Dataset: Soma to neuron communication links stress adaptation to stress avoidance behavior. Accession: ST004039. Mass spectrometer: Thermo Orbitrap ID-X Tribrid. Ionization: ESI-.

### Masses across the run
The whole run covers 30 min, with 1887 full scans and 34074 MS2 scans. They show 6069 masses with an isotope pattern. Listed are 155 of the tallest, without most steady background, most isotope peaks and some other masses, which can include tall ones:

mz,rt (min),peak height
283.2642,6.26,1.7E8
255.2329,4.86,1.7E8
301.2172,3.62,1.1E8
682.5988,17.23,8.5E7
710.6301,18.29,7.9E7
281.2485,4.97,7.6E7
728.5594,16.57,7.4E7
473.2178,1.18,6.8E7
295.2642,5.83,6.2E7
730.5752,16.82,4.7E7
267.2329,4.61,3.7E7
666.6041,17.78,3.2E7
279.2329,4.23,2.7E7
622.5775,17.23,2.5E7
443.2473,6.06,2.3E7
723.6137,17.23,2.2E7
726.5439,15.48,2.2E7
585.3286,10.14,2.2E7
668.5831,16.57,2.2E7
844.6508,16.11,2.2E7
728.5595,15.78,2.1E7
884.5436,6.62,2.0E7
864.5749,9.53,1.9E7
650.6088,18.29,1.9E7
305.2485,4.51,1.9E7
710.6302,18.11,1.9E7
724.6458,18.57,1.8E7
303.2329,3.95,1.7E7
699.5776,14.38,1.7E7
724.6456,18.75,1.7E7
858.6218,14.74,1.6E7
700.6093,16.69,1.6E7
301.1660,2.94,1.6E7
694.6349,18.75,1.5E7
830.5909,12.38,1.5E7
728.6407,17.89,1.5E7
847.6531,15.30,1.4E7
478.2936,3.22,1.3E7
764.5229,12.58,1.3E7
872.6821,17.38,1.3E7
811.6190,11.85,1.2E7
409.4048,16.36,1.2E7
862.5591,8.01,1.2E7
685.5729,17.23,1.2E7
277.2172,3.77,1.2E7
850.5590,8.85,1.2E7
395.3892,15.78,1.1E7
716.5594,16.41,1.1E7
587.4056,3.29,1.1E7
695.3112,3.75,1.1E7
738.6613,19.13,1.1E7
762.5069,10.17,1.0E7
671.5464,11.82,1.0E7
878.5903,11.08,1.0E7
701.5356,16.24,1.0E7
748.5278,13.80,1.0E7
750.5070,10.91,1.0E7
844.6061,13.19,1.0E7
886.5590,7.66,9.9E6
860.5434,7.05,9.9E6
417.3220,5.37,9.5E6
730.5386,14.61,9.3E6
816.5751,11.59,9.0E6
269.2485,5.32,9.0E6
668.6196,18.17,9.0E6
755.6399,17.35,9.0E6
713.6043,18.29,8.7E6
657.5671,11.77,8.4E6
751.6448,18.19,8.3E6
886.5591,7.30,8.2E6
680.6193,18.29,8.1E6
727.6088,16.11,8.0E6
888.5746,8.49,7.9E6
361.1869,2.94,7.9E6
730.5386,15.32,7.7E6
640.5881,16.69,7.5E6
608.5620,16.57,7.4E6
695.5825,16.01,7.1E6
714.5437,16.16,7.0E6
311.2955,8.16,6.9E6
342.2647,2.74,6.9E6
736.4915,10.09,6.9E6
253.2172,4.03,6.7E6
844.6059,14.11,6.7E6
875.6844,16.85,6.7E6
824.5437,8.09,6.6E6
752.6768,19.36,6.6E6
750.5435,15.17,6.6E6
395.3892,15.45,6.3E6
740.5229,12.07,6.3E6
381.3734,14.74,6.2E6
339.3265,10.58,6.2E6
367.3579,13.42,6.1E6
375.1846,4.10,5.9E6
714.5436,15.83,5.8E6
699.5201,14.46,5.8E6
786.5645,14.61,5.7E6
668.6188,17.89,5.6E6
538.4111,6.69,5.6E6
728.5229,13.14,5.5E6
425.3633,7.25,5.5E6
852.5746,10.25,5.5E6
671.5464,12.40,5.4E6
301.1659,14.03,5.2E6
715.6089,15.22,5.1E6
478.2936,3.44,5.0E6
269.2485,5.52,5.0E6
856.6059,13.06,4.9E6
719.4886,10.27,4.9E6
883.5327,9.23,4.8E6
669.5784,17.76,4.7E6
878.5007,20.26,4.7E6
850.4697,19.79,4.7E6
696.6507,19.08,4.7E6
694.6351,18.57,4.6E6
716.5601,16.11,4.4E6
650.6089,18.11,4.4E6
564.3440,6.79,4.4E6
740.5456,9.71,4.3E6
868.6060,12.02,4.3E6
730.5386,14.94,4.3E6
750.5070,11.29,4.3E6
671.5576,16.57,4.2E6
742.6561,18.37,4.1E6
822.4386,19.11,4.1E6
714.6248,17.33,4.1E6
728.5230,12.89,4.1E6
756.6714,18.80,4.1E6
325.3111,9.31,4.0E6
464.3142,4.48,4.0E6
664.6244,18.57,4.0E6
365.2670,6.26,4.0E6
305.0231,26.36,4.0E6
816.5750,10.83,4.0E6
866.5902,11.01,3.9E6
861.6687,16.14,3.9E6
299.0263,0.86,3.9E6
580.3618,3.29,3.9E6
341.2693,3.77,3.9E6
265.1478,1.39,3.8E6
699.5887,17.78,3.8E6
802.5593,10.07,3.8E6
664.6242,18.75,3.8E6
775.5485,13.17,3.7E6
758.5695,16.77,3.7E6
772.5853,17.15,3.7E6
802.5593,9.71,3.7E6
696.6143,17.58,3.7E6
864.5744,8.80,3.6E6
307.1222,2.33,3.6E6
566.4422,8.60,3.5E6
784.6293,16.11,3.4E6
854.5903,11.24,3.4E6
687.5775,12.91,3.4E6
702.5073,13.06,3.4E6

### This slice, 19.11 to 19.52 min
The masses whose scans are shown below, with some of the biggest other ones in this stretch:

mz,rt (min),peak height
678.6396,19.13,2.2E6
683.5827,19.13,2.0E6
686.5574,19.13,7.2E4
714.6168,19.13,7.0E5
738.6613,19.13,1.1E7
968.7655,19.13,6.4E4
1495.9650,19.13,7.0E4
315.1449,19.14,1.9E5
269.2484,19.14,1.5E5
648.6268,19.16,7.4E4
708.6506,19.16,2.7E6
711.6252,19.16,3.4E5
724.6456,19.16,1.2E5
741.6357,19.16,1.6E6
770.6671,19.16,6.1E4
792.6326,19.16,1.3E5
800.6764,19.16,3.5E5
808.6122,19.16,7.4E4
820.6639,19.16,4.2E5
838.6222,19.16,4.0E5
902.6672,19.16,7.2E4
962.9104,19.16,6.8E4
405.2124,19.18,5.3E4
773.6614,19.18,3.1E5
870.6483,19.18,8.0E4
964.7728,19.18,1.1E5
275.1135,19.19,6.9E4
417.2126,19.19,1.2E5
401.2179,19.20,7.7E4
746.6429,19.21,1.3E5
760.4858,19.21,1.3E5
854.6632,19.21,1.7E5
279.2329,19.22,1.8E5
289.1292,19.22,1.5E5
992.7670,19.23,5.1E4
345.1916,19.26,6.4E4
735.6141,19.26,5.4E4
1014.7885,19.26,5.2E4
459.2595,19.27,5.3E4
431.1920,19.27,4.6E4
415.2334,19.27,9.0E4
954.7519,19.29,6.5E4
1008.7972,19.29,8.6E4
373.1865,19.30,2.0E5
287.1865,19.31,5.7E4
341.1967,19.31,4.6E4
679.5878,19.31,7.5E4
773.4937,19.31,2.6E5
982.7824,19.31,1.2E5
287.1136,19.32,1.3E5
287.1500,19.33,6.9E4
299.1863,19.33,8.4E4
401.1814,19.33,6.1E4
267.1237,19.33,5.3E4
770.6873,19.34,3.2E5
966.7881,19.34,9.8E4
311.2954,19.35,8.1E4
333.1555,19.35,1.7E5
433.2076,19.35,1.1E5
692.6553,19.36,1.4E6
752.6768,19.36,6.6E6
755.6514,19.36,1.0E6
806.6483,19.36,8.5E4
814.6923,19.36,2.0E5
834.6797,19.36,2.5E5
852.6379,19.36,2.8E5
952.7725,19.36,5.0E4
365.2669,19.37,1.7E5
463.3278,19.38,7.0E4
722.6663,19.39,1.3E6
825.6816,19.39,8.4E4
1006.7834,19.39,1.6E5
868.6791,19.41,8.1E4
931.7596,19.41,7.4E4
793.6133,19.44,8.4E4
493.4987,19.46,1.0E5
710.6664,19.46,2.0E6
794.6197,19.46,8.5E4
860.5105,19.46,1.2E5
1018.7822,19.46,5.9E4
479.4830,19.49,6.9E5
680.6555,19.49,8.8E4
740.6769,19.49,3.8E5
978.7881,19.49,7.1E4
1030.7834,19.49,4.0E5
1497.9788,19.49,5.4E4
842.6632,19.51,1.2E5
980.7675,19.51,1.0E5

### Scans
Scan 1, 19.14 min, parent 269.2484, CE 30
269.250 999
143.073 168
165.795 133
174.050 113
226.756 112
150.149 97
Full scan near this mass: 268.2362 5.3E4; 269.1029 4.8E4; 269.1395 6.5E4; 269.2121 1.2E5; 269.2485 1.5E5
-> Best ion formula, uncertain: C17H33O2-. Possibly formed in the source. The spectrum may be mixed.

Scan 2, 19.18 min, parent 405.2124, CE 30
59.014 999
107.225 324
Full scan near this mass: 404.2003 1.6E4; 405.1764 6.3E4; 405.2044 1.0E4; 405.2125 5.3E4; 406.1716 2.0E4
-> The ion is C19H33O9-. This ion alone may not settle the call. (p = 0.93) The spectrum may be mixed.
Fragment ions:
  59.014 C2H3O2-

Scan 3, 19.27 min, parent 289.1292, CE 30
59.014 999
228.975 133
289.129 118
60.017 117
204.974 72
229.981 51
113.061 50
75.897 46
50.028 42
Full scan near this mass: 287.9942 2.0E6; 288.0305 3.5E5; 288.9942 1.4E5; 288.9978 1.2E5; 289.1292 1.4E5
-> Best ion formula, uncertain: C13H21O7-. This ion alone may not settle the call. (p = 0.88) The spectrum may be mixed.
Fragment ions:
  59.014 C2H3O2-
  113.061 C6H9O2-
  289.129 precursor

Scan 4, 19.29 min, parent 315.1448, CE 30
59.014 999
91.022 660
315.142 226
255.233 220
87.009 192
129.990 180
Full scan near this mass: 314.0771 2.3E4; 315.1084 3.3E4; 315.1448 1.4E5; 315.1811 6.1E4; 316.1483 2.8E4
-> Best ion formula, uncertain: C15H23O7-. A better scan would help confirm this. (p = 0.84) The spectrum may be mixed.
Fragment ions:
  59.014 C2H3O2-
  87.009 C3H3O3-
  129.990 C4H2O5-•
  315.142 precursor

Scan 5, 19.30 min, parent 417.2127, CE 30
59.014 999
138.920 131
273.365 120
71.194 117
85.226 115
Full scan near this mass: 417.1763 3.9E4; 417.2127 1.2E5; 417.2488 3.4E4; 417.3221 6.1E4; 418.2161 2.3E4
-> The ion is C20H33O9-. A better scan would help confirm this. (p = 0.95) The spectrum may be mixed.
Fragment ions:
  59.014 C2H3O2-

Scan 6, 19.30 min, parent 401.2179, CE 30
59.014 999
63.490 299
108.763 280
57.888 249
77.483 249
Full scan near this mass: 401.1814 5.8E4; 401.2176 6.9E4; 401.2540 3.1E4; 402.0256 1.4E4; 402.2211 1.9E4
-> The ion is C20H33O8-. A better scan would help confirm this. Much of the strong signal is not assigned to this ion. The spectrum may be mixed.

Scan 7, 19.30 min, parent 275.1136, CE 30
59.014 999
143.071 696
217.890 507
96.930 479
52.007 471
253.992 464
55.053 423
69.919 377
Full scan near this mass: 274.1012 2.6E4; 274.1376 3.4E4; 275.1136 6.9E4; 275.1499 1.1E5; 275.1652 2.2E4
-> The ion is C12H19O7-. A better scan would help confirm this. Much of the strong signal is not assigned to this ion. The spectrum may be mixed.

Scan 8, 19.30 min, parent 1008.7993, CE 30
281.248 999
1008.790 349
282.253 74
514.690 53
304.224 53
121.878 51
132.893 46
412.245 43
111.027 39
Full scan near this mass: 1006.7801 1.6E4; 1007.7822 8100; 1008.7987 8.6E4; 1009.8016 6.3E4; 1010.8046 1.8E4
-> Best ion formula, uncertain: C59H111NO9P-. (p = 0.69).
Fragment ions:
  281.248 C18H33O2-
  1008.790 precursor
Candidates for C59H112NO9P [M-H]-, with the chance of each:
  CCCCCCCCC=CCCCCCCCC(=O)OCC(COP(=O)(O)OCCNC(=O)CCCCCCCCCCCCCCCCC)OC(=O)CCCCCCCC=CCCCCCCCC (10%)
  CCCCCCCCC=CCCCCCCCCCCCCCCCC(=O)OC(COC(=O)CCCCC=CCCCCCCCCCCC)COP(=O)(O)OCCNC(=O)CCCCCCCCC (7%)
  CCCCCCC=CCCCCCCCCCC(=O)OCC(COP(=O)(O)OCCNC(=O)CCCCCCCCC)OC(=O)CCCCCCCCCCCCCCCC=CCCCCCCCC (5%)
  CCCCCCCCC=CCCCCCCCCCCCCCCCC(=O)OC(COC(=O)CCCCCCCC=CCCCCCCCC)COP(=O)(O)OCCNC(=O)CCCCCCCCC (4%)
  CCCCCCCCC=CCCCCCCCC(=O)NCCOP(=O)(O)OCC(COC(=O)CCCCC=CCCCCCCCCCCC)OC(=O)CCCCCCCCCCCCCCCCC (3%)
  something else (71%)

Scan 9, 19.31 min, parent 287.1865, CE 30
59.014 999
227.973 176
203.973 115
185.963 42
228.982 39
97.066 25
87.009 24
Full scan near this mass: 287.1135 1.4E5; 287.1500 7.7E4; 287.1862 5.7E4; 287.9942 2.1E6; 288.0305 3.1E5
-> Best ion formula, uncertain: C15H27O5-. This ion alone may not settle the call. (p = 0.78) The spectrum may be mixed.
Fragment ions:
  59.014 C2H3O2-

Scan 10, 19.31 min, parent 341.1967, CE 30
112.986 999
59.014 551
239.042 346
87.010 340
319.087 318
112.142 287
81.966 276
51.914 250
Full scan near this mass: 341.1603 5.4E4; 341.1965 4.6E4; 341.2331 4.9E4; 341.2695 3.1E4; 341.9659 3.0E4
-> Best ion formula, uncertain: C18H29O6-. A better scan would help confirm this. Much of the strong signal is not assigned to this ion. The spectrum may be mixed.

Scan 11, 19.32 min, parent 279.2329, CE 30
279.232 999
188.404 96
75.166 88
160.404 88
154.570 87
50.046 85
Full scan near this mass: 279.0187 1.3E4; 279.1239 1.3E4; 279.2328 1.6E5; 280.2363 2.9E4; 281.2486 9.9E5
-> Best ion formula, uncertain: C18H31O2-. This ion alone may not settle the call.

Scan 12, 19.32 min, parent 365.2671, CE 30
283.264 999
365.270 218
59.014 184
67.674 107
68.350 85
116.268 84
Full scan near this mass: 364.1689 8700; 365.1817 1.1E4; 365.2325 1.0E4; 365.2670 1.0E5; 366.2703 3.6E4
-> Best ion formula, uncertain: C20H38NaO4-. This ion alone may not settle the call. (p = 0.83).
Fragment ions:
  59.014 C2H3O2-
  283.264 C18H35O2-
  365.270 precursor

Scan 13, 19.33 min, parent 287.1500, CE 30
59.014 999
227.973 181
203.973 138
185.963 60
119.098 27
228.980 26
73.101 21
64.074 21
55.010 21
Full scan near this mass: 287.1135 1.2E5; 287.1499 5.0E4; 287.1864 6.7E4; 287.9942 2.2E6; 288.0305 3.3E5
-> Best ion formula, uncertain: C14H23O6-. (p = 0.57) The spectrum may be mixed.
Fragment ions:
  59.014 C2H3O2-

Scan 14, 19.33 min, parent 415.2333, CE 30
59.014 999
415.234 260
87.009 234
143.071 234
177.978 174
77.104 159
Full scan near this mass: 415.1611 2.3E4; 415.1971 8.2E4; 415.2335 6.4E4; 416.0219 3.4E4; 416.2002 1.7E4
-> Best ion formula, uncertain: C21H35O8-. (p = 0.85) The spectrum may be mixed.
Fragment ions:
  59.014 C2H3O2-
  87.009 C3H3O3-
  143.071 C7H11O3-
  415.234 precursor

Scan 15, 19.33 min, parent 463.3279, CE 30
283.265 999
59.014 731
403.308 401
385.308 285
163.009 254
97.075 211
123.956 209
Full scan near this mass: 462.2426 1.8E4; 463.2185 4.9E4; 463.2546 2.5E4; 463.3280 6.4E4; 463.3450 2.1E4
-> Best ion formula, uncertain: C24H47O8-. This ion alone may not settle the call. The spectrum may be mixed.

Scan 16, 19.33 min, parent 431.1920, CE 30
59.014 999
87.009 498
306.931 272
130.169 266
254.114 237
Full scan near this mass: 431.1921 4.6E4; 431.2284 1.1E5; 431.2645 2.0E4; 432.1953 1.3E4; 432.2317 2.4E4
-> Best ion formula, uncertain: C20H31O10-. (p = 0.77) The spectrum may be mixed.
Fragment ions:
  59.014 C2H3O2-
  87.009 C3H3O3-

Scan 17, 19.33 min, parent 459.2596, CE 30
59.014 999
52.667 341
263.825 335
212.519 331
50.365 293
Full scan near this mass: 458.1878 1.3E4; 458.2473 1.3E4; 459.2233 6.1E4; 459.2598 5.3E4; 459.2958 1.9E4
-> Best ion formula, uncertain: C23H39O9-. A better scan would help confirm this. The spectrum may be mixed.

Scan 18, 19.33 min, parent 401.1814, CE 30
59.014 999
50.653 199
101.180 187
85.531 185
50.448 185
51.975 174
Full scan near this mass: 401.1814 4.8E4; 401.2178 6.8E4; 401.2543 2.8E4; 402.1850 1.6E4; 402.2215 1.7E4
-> The ion is C19H29O9-. A better scan would help confirm this. (p = 0.94) The spectrum may be mixed.
Fragment ions:
  59.014 C2H3O2-

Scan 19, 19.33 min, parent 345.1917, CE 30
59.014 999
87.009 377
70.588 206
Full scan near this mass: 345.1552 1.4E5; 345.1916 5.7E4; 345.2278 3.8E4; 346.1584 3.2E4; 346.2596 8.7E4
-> The ion is C17H29O7-. (p = 0.94) The spectrum may be mixed.
Fragment ions:
  59.014 C2H3O2-
  87.009 C3H3O3-

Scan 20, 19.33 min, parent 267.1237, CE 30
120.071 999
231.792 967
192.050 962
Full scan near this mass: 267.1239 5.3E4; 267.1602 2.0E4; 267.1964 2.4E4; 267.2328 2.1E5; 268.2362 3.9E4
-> Best ion formula, uncertain: C14H19O5-. This ion alone may not settle the call. The spectrum may be mixed.

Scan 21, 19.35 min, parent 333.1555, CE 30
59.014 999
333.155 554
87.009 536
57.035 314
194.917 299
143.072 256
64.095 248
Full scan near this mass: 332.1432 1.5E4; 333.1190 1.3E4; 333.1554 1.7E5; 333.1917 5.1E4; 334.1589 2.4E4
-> The ion is C15H25O8-. A better scan would help confirm this. (p = 0.90).
Fragment ions:
  57.035 C3H5O-
  59.014 C2H3O2-
  87.009 C3H3O3-
  333.155 precursor

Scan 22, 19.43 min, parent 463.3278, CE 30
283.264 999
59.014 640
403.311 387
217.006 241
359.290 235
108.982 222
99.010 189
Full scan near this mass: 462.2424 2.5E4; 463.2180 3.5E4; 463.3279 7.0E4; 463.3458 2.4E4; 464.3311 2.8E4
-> Best ion formula, uncertain: C24H47O8-. This ion alone may not settle the call. (p = 0.88) The spectrum may be mixed.
Fragment ions:
  59.014 C2H3O2-
  283.264 C18H35O2-

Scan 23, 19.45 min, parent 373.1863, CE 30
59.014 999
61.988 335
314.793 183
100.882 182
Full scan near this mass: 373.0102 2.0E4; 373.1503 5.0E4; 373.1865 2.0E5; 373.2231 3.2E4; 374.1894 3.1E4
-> Best ion formula, uncertain: C18H29O8-. (p = 0.90).
Fragment ions:
  59.014 C2H3O2-

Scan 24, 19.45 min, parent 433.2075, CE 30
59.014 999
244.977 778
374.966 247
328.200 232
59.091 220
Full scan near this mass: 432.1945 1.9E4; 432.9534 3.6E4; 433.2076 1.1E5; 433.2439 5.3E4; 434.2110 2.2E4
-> Best ion formula, uncertain: C20H33O10-. Much of the strong signal is not assigned to this ion.

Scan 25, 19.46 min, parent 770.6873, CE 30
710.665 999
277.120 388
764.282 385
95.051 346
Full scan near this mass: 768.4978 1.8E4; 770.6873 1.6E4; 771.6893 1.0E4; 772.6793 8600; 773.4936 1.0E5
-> The ion is C46H92NO7-.

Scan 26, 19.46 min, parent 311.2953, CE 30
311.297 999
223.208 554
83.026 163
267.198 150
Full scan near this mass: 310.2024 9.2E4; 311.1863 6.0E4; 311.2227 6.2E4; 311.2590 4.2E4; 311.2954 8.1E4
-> C20H39O2-; most likely C20H40O2 as [M-H]-. No structure assigned. The spectrum may be mixed.

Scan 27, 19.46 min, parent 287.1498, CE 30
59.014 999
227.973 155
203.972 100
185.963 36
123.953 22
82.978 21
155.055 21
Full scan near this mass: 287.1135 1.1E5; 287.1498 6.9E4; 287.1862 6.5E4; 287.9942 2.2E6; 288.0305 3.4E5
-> Best ion formula, uncertain: C14H23O6-. (p = 0.57) The spectrum may be mixed.
Fragment ions:
  59.014 C2H3O2-

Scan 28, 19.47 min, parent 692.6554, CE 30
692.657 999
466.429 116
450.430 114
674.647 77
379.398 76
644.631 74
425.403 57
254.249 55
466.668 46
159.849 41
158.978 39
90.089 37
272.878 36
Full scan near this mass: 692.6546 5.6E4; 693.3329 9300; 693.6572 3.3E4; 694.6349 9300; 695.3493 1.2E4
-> Best ion formula, uncertain: C44H86NO4-.

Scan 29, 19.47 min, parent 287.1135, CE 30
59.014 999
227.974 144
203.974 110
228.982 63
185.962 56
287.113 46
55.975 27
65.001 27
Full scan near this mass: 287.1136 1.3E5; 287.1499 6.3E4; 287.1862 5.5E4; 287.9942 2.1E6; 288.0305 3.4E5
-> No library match. Tentative formulas, best first: C13H19O7- 0.43. The spectrum may be mixed.

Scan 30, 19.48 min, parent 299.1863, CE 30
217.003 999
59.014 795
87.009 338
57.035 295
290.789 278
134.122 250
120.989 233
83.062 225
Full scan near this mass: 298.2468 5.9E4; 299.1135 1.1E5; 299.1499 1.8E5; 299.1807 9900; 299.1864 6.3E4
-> Best ion formula, uncertain: C16H27O5-. A better scan would help confirm this. The spectrum may be mixed.

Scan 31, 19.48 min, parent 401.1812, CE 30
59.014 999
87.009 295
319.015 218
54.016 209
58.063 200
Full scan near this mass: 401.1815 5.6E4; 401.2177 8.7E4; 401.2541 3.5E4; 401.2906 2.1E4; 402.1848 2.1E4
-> Best ion formula, uncertain: C19H29O9-. (p = 0.84) The spectrum may be mixed.
Fragment ions:
  59.014 C2H3O2-
  87.009 C3H3O3-

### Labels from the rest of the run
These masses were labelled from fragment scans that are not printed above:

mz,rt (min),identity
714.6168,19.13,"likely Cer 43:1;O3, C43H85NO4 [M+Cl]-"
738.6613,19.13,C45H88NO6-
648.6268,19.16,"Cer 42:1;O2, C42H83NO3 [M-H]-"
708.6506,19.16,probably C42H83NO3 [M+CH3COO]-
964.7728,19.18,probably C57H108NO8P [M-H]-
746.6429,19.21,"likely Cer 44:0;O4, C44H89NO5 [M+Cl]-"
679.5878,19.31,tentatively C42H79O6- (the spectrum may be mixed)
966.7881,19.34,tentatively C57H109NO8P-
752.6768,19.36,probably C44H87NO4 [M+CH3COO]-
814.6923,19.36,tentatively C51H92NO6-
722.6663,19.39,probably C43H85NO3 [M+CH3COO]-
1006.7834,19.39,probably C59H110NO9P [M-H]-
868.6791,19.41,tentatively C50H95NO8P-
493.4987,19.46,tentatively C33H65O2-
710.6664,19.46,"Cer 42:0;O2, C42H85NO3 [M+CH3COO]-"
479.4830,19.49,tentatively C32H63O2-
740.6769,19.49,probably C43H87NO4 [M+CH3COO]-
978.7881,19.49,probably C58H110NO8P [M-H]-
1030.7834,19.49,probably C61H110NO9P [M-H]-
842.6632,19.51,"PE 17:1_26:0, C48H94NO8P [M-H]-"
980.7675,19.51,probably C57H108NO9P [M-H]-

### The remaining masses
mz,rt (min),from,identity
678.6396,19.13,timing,probably [M-H]- of the molecule that gives 714.6168 (likely Cer 43:1;O3)
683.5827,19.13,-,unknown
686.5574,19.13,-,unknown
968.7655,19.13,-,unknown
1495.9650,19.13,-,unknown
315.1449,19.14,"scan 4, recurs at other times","tentatively C15H23O7- (the spectrum may be mixed) (perhaps background, or a peak's tail)"
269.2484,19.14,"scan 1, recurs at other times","tentatively C17H33O2- (the spectrum may be mixed) (perhaps background, or a peak's tail)"
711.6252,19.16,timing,probably [M+NO3]- of the molecule that gives 648.6268 (Cer 42:1;O2)
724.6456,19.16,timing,probably [M+HCOO]- of the molecule that gives 714.6168 (likely Cer 43:1;O3)
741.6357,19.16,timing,probably [M+NO3]- of the molecule that gives 714.6168 (likely Cer 43:1;O3)
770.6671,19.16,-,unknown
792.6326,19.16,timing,probably [M+CF3COO]- of the molecule that gives 714.6168 (likely Cer 43:1;O3)
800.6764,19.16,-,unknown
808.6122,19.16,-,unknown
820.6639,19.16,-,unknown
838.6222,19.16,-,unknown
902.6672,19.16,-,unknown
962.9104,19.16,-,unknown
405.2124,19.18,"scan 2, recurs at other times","probably C19H33O9- (the spectrum may be mixed) (perhaps background, or a peak's tail)"
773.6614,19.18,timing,probably [M+NO3]- of the molecule that gives 746.6429 (likely Cer 44:0;O4)
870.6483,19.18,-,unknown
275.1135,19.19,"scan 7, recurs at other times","probably C12H19O7- (the spectrum may be mixed) (perhaps background, or a peak's tail)"
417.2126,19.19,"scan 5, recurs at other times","probably C20H33O9- (the spectrum may be mixed) (perhaps background, or a peak's tail)"
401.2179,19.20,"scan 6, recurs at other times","probably C20H33O8- (the spectrum may be mixed) (perhaps background, or a peak's tail)"
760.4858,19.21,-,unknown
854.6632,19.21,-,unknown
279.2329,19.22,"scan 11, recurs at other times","tentatively C18H31O2- (perhaps background, or a peak's tail)"
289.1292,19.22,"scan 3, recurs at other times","tentatively C13H21O7- (the spectrum may be mixed) (perhaps background, or a peak's tail)"
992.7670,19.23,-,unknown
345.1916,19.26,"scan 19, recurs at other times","C17H29O7- (the spectrum may be mixed) (perhaps background, or a peak's tail)"
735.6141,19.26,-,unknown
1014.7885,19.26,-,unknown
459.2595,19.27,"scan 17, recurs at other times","tentatively C23H39O9- (the spectrum may be mixed) (perhaps background, or a peak's tail)"
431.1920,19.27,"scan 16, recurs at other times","tentatively C20H31O10- (the spectrum may be mixed) (perhaps background, or a peak's tail)"
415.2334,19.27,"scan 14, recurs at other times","tentatively C21H35O8- (the spectrum may be mixed) (perhaps background, or a peak's tail)"
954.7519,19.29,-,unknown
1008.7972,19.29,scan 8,tentatively C59H111NO9P-
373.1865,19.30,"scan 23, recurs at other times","tentatively C18H29O8- (perhaps background, or a peak's tail)"
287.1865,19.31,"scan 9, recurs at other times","tentatively C15H27O5- (the spectrum may be mixed) (perhaps background, or a peak's tail)"
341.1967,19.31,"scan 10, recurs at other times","tentatively C18H29O6- (the spectrum may be mixed) (perhaps background, or a peak's tail)"
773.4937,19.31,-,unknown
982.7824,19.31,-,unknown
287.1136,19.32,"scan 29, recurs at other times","unknown (perhaps background, or a peak's tail)"
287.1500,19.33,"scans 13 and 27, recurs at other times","tentatively C14H23O6- (the spectrum may be mixed) (perhaps background, or a peak's tail)"
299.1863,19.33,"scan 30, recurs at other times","tentatively C16H27O5- (the spectrum may be mixed) (perhaps background, or a peak's tail)"
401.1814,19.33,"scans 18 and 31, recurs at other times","probably C19H29O9- (the spectrum may be mixed) (perhaps background, or a peak's tail)"
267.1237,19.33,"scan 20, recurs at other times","tentatively C14H19O5- (the spectrum may be mixed) (perhaps background, or a peak's tail)"
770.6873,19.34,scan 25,probably C46H92NO7-
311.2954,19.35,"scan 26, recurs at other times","probably C20H40O2 [M-H]- (the spectrum may be mixed) (perhaps background, or a peak's tail)"
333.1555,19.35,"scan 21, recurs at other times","probably C15H25O8- (perhaps background, or a peak's tail)"
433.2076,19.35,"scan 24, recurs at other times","tentatively C20H33O10- (the spectrum may be mixed) (perhaps background, or a peak's tail)"
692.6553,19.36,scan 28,"tentatively C44H86NO4-, which with 755.6514 and 806.6483 fits [M-H]- of C44H87NO4"
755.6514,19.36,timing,probably [M+NO3]- of the molecule that gives 692.6553 (tentatively C44H87NO4)
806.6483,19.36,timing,probably [M+CF3COO]- of the molecule that gives 692.6553 (tentatively C44H87NO4)
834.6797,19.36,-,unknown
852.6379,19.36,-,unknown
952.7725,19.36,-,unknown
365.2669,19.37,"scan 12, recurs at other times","tentatively C20H38NaO4- (perhaps background, or a peak's tail)"
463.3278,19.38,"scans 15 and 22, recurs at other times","tentatively C24H47O8- (the spectrum may be mixed) (perhaps background, or a peak's tail)"
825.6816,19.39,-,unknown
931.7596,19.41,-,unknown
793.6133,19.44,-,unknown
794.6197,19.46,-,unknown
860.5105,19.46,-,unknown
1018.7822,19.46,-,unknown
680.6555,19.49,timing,probably [M-H]- of the molecule that gives 740.6769 (C43H87NO4)
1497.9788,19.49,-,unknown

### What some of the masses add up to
- At 19.13 min, 5 masses probably come from one molecule, likely Cer 43:1;O3 (C43H85NO4): 714.6168 [M+Cl]-, 678.6396 [M-H]-, 724.6456 [M+HCOO]-, 741.6357 [M+NO3]- and 792.6326 [M+CF3COO]-.
- At 19.16 min, 2 masses probably come from one molecule, Cer 42:1;O2 (C42H83NO3): 648.6268 [M-H]- and 711.6252 [M+NO3]-.
- At 19.21 min, 2 masses probably come from one molecule, likely Cer 44:0;O4 (C44H89NO5): 746.6429 [M+Cl]- and 773.6614 [M+NO3]-.
- At 19.36 min, 3 masses probably come from one molecule, C44H87NO4: 692.6553 [M-H]-, 755.6514 [M+NO3]- and 806.6483 [M+CF3COO]-.
- At 19.49 min, 2 masses probably come from one molecule, C43H87NO4: 740.6769 [M+CH3COO]- and 680.6555 [M-H]-.